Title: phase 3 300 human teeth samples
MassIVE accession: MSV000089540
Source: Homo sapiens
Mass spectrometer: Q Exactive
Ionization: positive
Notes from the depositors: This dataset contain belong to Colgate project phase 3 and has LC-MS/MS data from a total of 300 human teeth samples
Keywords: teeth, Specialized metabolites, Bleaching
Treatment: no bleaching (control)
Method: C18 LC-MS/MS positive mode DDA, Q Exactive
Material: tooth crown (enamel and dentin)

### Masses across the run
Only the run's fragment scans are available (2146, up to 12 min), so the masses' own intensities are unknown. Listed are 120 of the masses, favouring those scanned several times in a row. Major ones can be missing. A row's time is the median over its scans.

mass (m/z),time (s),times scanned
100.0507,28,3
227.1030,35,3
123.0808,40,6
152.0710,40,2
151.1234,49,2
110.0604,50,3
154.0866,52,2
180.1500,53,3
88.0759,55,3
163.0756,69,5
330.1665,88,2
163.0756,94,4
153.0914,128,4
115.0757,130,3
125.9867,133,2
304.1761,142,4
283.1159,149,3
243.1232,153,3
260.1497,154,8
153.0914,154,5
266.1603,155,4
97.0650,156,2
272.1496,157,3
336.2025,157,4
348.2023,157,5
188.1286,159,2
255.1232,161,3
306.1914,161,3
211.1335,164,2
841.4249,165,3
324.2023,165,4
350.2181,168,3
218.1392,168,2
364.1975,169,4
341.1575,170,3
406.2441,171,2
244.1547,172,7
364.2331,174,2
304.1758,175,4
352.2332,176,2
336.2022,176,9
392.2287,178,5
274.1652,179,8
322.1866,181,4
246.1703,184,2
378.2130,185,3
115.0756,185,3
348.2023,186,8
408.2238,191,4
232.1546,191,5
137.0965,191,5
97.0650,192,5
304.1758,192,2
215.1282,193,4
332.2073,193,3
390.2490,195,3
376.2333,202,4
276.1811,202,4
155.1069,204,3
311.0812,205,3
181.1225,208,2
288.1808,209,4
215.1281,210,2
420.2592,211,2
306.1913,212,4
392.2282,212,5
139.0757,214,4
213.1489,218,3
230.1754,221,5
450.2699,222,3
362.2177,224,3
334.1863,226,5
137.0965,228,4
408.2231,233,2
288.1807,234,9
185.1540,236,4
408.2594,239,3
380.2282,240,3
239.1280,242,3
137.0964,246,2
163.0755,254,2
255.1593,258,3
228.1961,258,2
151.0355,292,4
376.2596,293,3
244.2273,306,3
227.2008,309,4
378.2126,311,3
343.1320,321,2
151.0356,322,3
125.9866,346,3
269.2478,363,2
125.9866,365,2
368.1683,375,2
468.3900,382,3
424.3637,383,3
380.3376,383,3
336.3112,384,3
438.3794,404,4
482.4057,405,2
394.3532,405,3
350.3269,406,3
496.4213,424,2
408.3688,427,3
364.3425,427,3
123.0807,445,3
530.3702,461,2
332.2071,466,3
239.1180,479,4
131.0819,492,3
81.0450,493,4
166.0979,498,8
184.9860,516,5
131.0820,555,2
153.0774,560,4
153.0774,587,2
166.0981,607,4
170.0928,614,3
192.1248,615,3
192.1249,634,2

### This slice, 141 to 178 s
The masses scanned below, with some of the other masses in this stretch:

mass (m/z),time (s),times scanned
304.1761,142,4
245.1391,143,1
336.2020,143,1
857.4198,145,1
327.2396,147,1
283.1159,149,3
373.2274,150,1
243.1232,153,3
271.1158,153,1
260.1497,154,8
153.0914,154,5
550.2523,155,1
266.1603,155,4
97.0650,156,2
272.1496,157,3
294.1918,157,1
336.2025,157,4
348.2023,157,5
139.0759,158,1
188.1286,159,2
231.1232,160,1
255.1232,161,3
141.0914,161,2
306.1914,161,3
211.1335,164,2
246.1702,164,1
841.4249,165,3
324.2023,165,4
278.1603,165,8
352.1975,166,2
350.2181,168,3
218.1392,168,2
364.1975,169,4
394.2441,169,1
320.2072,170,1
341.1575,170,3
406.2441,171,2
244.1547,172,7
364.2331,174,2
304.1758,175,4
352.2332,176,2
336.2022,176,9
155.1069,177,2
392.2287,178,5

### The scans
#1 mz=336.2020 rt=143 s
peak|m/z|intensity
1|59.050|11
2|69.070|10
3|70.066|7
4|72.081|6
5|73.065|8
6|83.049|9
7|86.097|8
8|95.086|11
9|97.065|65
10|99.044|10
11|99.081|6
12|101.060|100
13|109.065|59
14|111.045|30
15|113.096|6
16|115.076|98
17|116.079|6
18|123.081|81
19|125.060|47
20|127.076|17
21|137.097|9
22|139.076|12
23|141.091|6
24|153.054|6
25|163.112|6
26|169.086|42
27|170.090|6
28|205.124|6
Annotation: C15H30NO7+; most likely C15H26O7 as [M+NH4]+. No structure assigned.
Peaks:
- 59.050: C3H7O+
- 69.070: C5H9+
- 73.065: C4H9O+
- 83.049: C5H7O+
- 95.086: C7H11+
- 97.065: C6H9O+
- 99.044: C5H7O2+
- 99.081: C6H11O+
- 101.060: C5H9O2+
- 109.065: C7H9O+
- 111.045: C6H7O2+
- 113.096: C7H13O+
- 115.076: C6H11O2+
- 125.060: C7H9O2+
- 127.076: C7H11O2+
- 137.097: C9H13O+
- 139.076: C8H11O2+
- 141.091: C8H13O2+
- 153.054: C8H9O3+
- 163.112: C11H15O+
- 169.086: C9H13O3+

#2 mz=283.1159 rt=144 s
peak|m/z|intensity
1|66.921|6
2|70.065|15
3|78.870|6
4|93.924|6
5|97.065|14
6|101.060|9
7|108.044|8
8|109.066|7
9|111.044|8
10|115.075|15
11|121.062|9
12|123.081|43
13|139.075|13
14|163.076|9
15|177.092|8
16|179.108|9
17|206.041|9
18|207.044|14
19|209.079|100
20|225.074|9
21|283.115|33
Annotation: Low-mass fragments fit 97.065 C6H9O+, 70.065 C4H8N+.

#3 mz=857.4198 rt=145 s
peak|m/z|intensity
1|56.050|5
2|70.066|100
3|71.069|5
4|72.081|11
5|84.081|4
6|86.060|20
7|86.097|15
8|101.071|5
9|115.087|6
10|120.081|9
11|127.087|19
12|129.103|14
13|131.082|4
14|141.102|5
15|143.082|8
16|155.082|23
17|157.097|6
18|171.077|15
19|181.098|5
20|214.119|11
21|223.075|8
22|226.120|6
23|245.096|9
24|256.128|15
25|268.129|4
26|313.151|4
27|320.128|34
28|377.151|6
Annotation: Low-mass fragments fit 155.082 C7H11N2O2+, 143.082 C6H11N2O2+, 129.103 C6H13N2O+, 120.081 C8H10N+, 115.087 C5H11N2O+, 86.097 C5H12N+, 86.060 C4H8NO+, 72.081 C4H10N+, 70.066 C4H8N+, 56.050 C3H6N+.

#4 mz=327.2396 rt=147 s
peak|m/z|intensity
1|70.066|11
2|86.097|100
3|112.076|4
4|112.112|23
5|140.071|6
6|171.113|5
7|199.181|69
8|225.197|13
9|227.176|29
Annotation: Best ion formula, uncertain: C16H31N4O3+.
Peaks:
- 70.066: C4H8N+
- 86.097: C5H12N+
- 112.076: C6H10NO+
- 112.112: C7H14N+
- 140.071: C7H10NO2+
- 171.113: C8H15N2O2+
- 199.181: C11H23N2O+
- 225.197: C13H25N2O+
- 227.176: C12H23N2O2+

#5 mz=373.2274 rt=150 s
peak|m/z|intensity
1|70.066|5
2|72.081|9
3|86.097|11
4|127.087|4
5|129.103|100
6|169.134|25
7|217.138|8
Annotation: Low-mass fragments fit 129.103 C6H13N2O+, 86.097 C5H12N+, 72.081 C4H10N+, 70.066 C4H8N+. Candidate ion formulas, none certain: C25H29N2O+, score 0.43.

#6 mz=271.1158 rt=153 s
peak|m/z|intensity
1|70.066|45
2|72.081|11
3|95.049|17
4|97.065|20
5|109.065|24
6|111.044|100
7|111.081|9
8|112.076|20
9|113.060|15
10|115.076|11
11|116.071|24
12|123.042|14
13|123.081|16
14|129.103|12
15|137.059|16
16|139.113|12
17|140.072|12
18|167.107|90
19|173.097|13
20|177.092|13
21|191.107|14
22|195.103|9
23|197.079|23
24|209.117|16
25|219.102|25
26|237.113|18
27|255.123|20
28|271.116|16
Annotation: Low-mass fragments fit 140.072 C7H10NO2+, 139.113 C9H15O+, 116.071 C5H10NO2+, 115.076 C6H11O2+, 113.060 C6H9O2+, 111.081 C7H11O+, 109.065 C7H9O+, 72.081 C4H10N+, 70.066 C4H8N+.

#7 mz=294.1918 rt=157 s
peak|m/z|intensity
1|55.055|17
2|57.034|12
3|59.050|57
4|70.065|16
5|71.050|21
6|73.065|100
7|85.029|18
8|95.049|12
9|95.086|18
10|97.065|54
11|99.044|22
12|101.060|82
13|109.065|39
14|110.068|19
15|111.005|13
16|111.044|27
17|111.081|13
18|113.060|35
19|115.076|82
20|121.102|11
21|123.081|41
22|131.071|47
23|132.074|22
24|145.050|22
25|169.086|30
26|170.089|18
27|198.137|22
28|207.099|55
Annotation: Best ion formula, uncertain: C13H28NO6+.
Peaks:
- 55.055: C4H7+
- 57.034: C3H5O+
- 59.050: C3H7O+
- 71.050: C4H7O+
- 73.065: C4H9O+
- 85.029: C4H5O2+
- 95.049: C6H7O+
- 95.086: C7H11+
- 97.065: C6H9O+
- 99.044: C5H7O2+
- 101.060: C5H9O2+
- 109.065: C7H9O+
- 111.044: C6H7O2+
- 111.081: C7H11O+
- 113.060: C6H9O2+
- 115.076: C6H11O2+
- 121.102: C9H13+
- 131.071: C6H11O3+
- 145.050: C6H9O4+

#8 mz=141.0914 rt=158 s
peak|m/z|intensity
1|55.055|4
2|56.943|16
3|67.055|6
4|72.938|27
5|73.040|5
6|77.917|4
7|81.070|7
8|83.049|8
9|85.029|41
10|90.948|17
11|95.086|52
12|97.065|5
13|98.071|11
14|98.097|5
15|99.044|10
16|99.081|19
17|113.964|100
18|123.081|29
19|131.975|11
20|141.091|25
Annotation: C8H13O2+; most likely C8H12O2 as [M+H]+. No structure assigned.

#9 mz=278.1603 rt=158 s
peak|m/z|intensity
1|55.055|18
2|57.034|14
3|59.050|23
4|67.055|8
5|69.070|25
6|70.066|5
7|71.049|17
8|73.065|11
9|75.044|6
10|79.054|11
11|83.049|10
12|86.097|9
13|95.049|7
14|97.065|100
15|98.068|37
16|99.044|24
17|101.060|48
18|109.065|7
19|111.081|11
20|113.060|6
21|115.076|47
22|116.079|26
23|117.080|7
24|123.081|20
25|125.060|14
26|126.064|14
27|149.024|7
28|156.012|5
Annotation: C12H24NO6+; most likely C12H20O6 as [M+NH4]+. No structure assigned.
Peaks:
- 55.055: C4H7+
- 57.034: C3H5O+
- 59.050: C3H7O+
- 67.055: C5H7+
- 69.070: C5H9+
- 71.049: C4H7O+
- 73.065: C4H9O+
- 75.044: C3H7O2+
- 79.054: C6H7+
- 83.049: C5H7O+
- 95.049: C6H7O+
- 97.065: C6H9O+
- 99.044: C5H7O2+
- 101.060: C5H9O2+
- 109.065: C7H9O+
- 111.081: C7H11O+
- 113.060: C6H9O2+
- 115.076: C6H11O2+
- 125.060: C7H9O2+
- 149.024: C8H5O3+

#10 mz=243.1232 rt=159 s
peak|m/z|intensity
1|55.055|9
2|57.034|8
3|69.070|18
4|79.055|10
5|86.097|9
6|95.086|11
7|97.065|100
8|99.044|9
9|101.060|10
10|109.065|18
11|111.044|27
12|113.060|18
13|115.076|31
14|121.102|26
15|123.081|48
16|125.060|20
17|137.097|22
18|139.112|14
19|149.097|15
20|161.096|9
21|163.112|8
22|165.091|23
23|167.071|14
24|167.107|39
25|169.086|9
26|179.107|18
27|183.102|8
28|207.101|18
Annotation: C12H19O5+; most likely C12H18O5 as [M+H]+. No structure assigned.
Peaks:
- 55.055: C4H7+
- 57.034: C3H5O+
- 69.070: C5H9+
- 79.055: C6H7+
- 95.086: C7H11+
- 97.065: C6H9O+
- 99.044: C5H7O2+
- 101.060: C5H9O2+
- 109.065: C7H9O+
- 111.044: C6H7O2+
- 113.060: C6H9O2+
- 115.076: C6H11O2+
- 121.102: C9H13+
- 125.060: C7H9O2+
- 137.097: C9H13O+
- 139.112: C9H15O+
- 149.097: C10H13O+ (C2H6O4 lost)
- 161.096: C11H13O+
- 163.112: C11H15O+ (CH4O4 lost)
- 165.091: C10H13O2+ (C2H6O3 lost)
- 167.071: C9H11O3+ (C3H8O2 lost)
- 167.107: C10H15O2+ (C2H4O3 lost)
- 169.086: C9H13O3+ (C3H6O2 lost)
- 179.107: C11H15O2+ (CH2O2 + H2O lost)
- 183.102: C10H15O3+ (C2H4O2 lost)
- 207.101: C12H15O3+ (2 H2O lost)

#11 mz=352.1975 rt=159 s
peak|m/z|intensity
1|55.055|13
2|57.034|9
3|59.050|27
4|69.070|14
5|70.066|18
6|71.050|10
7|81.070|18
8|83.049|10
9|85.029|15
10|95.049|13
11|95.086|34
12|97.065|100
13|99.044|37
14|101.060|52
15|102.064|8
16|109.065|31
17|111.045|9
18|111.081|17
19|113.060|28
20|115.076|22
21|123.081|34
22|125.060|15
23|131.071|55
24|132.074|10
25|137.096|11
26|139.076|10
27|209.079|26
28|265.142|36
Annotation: C15H30NO8+; most likely C15H26O8 as [M+NH4]+. No structure assigned.
Peaks:
- 55.055: C4H7+
- 57.034: C3H5O+
- 59.050: C3H7O+
- 69.070: C5H9+
- 71.050: C4H7O+
- 81.070: C6H9+
- 83.049: C5H7O+
- 85.029: C4H5O2+
- 95.049: C6H7O+
- 95.086: C7H11+
- 97.065: C6H9O+
- 99.044: C5H7O2+
- 101.060: C5H9O2+
- 109.065: C7H9O+
- 111.045: C6H7O2+
- 111.081: C7H11O+
- 113.060: C6H9O2+
- 115.076: C6H11O2+
- 125.060: C7H9O2+
- 131.071: C6H11O3+
- 137.096: C9H13O+
- 139.076: C8H11O2+

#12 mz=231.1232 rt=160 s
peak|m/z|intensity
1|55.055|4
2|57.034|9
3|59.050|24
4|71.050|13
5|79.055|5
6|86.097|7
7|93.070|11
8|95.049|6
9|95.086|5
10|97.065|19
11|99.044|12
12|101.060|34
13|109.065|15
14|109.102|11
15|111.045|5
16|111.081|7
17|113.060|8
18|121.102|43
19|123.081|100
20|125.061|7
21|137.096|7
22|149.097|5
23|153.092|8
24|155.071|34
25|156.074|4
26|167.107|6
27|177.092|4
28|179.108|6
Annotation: C11H19O5+; most likely C11H18O5 as [M+H]+. No structure assigned.
Peaks:
- 55.055: C4H7+
- 57.034: C3H5O+
- 59.050: C3H7O+
- 71.050: C4H7O+
- 79.055: C6H7+
- 93.070: C7H9+
- 95.049: C6H7O+
- 95.086: C7H11+
- 97.065: C6H9O+
- 99.044: C5H7O2+
- 101.060: C5H9O2+
- 109.065: C7H9O+
- 109.102: C8H13+
- 111.045: C6H7O2+
- 111.081: C7H11O+
- 113.060: C6H9O2+
- 121.102: C9H13+
- 125.061: C7H9O2+
- 137.096: C9H13O+ (C2H6O4 lost)
- 149.097: C10H13O+
- 153.092: C9H13O2+ (C2H6O3 lost)
- 155.071: C8H11O3+ (C3H8O2 lost)
- 167.107: C10H15O2+ (CH2O2 + H2O lost)
- 177.092: C11H13O2+ (3 H2O lost)

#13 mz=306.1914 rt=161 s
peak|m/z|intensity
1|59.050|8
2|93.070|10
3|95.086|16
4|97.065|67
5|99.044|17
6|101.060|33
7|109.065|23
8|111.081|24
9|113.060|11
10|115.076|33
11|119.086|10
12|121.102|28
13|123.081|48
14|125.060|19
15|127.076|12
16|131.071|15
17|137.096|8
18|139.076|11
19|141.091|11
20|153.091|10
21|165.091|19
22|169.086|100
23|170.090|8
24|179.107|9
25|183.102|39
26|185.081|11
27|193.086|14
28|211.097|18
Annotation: The ion is C14H28NO6+. This ion alone may not settle the call.
Peaks:
- 59.050: C3H7O+
- 93.070: C7H9+
- 95.086: C7H11+
- 97.065: C6H9O+
- 99.044: C5H7O2+
- 101.060: C5H9O2+
- 109.065: C7H9O+
- 111.081: C7H11O+
- 113.060: C6H9O2+
- 115.076: C6H11O2+
- 119.086: C9H11+
- 121.102: C9H13+
- 125.060: C7H9O2+
- 127.076: C7H11O2+
- 131.071: C6H11O3+
- 137.096: C9H13O+
- 139.076: C8H11O2+
- 141.091: C8H13O2+
- 153.091: C9H13O2+
- 165.091: C10H13O2+
- 179.107: C11H15O2+
- 193.086: C11H13O3+
- 211.097: C11H15O4+

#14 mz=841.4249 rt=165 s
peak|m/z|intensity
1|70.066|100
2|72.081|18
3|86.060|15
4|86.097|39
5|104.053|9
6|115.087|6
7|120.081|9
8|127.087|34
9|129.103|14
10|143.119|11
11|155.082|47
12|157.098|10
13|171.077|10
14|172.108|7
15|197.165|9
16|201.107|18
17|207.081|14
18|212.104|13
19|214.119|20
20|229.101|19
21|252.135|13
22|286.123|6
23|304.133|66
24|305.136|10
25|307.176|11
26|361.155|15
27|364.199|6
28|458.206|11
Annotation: Low-mass fragments fit 172.108 C7H14N3O2+, 171.077 C7H11N2O3+, 157.098 C7H13N2O2+, 143.119 C7H15N2O+, 129.103 C6H13N2O+, 127.087 C6H11N2O+, 120.081 C8H10N+, 115.087 C5H11N2O+, 86.097 C5H12N+, 86.060 C4H8NO+, 72.081 C4H10N+, 70.066 C4H8N+.

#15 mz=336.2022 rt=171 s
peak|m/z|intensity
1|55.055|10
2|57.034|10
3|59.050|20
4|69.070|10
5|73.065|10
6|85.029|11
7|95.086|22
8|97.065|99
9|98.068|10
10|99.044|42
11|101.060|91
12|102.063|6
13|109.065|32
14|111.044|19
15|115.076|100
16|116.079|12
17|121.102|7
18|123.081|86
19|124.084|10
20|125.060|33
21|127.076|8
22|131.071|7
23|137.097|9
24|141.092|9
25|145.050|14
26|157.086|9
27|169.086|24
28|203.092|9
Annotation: C15H30NO7+; most likely C15H26O7 as [M+NH4]+. No structure assigned.
Peaks:
- 55.055: C4H7+
- 57.034: C3H5O+
- 59.050: C3H7O+
- 69.070: C5H9+
- 73.065: C4H9O+
- 85.029: C4H5O2+
- 95.086: C7H11+
- 97.065: C6H9O+
- 99.044: C5H7O2+
- 101.060: C5H9O2+
- 109.065: C7H9O+
- 111.044: C6H7O2+
- 115.076: C6H11O2+
- 121.102: C9H13+
- 125.060: C7H9O2+
- 127.076: C7H11O2+
- 131.071: C6H11O3+
- 137.097: C9H13O+
- 141.092: C8H13O2+
- 145.050: C6H9O4+
- 157.086: C8H13O3+
- 169.086: C9H13O3+
- 203.092: C9H15O5+

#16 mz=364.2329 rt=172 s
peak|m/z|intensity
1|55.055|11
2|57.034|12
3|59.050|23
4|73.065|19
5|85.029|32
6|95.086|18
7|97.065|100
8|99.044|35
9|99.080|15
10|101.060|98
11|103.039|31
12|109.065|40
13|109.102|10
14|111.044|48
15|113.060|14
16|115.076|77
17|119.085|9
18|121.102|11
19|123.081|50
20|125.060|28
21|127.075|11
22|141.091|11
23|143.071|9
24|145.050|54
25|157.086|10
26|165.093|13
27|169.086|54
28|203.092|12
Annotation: C17H34NO7+; most likely C17H30O7 as [M+NH4]+. No structure assigned.
Peaks:
- 55.055: C4H7+
- 57.034: C3H5O+
- 59.050: C3H7O+
- 73.065: C4H9O+
- 85.029: C4H5O2+
- 95.086: C7H11+
- 97.065: C6H9O+
- 99.044: C5H7O2+
- 99.080: C6H11O+
- 101.060: C5H9O2+
- 103.039: C4H7O3+
- 109.065: C7H9O+
- 109.102: C8H13+
- 111.044: C6H7O2+
- 113.060: C6H9O2+
- 115.076: C6H11O2+
- 119.085: C9H11+
- 121.102: C9H13+
- 125.060: C7H9O2+
- 127.075: C7H11O2+
- 141.091: C8H13O2+
- 143.071: C7H11O3+
- 145.050: C6H9O4+
- 157.086: C8H13O3+
- 169.086: C9H13O3+
- 203.092: C9H15O5+

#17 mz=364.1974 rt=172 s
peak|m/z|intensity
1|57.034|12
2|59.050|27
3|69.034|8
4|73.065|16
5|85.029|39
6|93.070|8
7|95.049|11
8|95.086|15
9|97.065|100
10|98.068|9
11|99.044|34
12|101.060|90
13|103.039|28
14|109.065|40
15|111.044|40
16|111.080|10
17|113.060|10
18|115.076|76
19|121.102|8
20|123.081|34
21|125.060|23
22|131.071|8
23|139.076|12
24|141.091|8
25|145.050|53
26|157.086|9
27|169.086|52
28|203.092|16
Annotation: The ion is C16H30NO8+. This ion alone may not settle the call.
Peaks:
- 57.034: C3H5O+
- 59.050: C3H7O+
- 69.034: C4H5O+
- 73.065: C4H9O+
- 85.029: C4H5O2+
- 93.070: C7H9+
- 95.049: C6H7O+
- 95.086: C7H11+
- 97.065: C6H9O+
- 99.044: C5H7O2+
- 101.060: C5H9O2+
- 103.039: C4H7O3+
- 109.065: C7H9O+
- 111.044: C6H7O2+
- 111.080: C7H11O+
- 113.060: C6H9O2+
- 115.076: C6H11O2+
- 121.102: C9H13+
- 125.060: C7H9O2+
- 131.071: C6H11O3+
- 139.076: C8H11O2+
- 141.091: C8H13O2+
- 145.050: C6H9O4+
- 157.086: C8H13O3+
- 169.086: C9H13O3+
- 203.092: C9H15O5+

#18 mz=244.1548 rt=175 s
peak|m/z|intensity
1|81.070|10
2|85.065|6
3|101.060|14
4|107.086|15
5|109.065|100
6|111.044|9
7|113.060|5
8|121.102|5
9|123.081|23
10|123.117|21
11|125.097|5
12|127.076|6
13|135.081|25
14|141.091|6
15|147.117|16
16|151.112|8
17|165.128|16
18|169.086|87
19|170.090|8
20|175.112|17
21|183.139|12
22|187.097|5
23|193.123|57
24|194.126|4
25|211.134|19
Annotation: C12H22NO4+; most likely C12H18O4 as [M+NH4]+. No structure assigned.
Peaks:
- 81.070: C6H9+
- 85.065: C5H9O+
- 101.060: C5H9O2+
- 107.086: C8H11+
- 109.065: C7H9O+
- 111.044: C6H7O2+
- 113.060: C6H9O2+
- 121.102: C9H13+
- 123.117: C9H15+
- 125.097: C8H13O+
- 127.076: C7H11O2+
- 135.081: C9H11O+
- 141.091: C8H13O2+
- 147.117: C11H15+
- 151.112: C10H15O+ (C2H7NO3 lost)
- 165.128: C11H17O+ (CH5NO3 lost)
- 169.086: C9H13O3+ (C3H9NO lost)
- 183.139: C11H19O2+ (CH3NO2 lost)
- 187.097: C9H15O4+ (C3H7N lost)

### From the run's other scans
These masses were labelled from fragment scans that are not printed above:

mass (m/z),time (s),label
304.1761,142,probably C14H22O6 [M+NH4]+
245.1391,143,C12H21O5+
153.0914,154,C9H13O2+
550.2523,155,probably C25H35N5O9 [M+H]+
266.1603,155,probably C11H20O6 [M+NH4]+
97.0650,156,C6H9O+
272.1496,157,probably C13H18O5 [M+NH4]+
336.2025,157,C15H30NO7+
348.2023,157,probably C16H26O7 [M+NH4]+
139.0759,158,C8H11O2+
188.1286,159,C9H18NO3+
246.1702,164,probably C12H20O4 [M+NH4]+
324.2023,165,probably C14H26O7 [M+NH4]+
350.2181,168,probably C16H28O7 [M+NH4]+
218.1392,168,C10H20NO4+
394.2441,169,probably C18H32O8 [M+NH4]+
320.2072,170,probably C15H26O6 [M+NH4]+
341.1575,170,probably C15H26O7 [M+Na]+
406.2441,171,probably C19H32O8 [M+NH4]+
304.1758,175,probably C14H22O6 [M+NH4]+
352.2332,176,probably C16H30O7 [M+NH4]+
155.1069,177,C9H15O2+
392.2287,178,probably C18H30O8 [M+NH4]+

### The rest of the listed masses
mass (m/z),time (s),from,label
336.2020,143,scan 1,probably C15H26O7 [M+NH4]+
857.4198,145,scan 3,unknown
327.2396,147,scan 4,tentatively C16H31N4O3+
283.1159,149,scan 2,unknown
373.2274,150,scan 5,unknown
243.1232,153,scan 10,probably C12H18O5 [M+H]+
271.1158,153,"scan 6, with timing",probably [M+Na]+ of the molecule that gives 266.1603 (C11H20O6)
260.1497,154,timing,probably [M+NH4]+ of the molecule that gives 243.1232 (C12H18O5)
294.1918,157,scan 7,tentatively C13H28NO6+
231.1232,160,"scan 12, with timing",probably [M+H-H2O]+ of the molecule that gives 266.1603 (C11H20O6)
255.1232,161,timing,probably [M+H]+ of the molecule that gives 272.1496 (C13H18O5)
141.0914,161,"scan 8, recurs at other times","probably C8H12O2 [M+H]+ (perhaps background, or a peak's tail)"
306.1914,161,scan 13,probably C14H28NO6+
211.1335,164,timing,probably [M+H-H2O]+ of the molecule that gives 246.1702 (C12H20O4)
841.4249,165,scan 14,unknown
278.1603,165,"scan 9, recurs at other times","probably C12H20O6 [M+NH4]+ (perhaps background, or a peak's tail)"
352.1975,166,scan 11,probably C15H26O8 [M+NH4]+
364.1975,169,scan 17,probably C16H30NO8+
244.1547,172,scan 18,probably C12H18O4 [M+NH4]+
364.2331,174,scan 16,probably C17H30O7 [M+NH4]+
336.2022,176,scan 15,probably C15H26O7 [M+NH4]+

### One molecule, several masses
- At 153 s, 2 masses probably come from one molecule, C12H18O5: 243.1232 [M+H]+ and 260.1497 [M+NH4]+.
- At 155 s, 3 masses probably come from one molecule, C11H20O6: 266.1603 [M+NH4]+, 271.1158 [M+Na]+ and 231.1232 [M+H-H2O]+.
- At 157 s, 2 masses probably come from one molecule, C13H18O5: 272.1496 [M+NH4]+ and 255.1232 [M+H]+.
- At 164 s, 2 masses probably come from one molecule, C12H20O4: 246.1702 [M+NH4]+ and 211.1335 [M+H-H2O]+.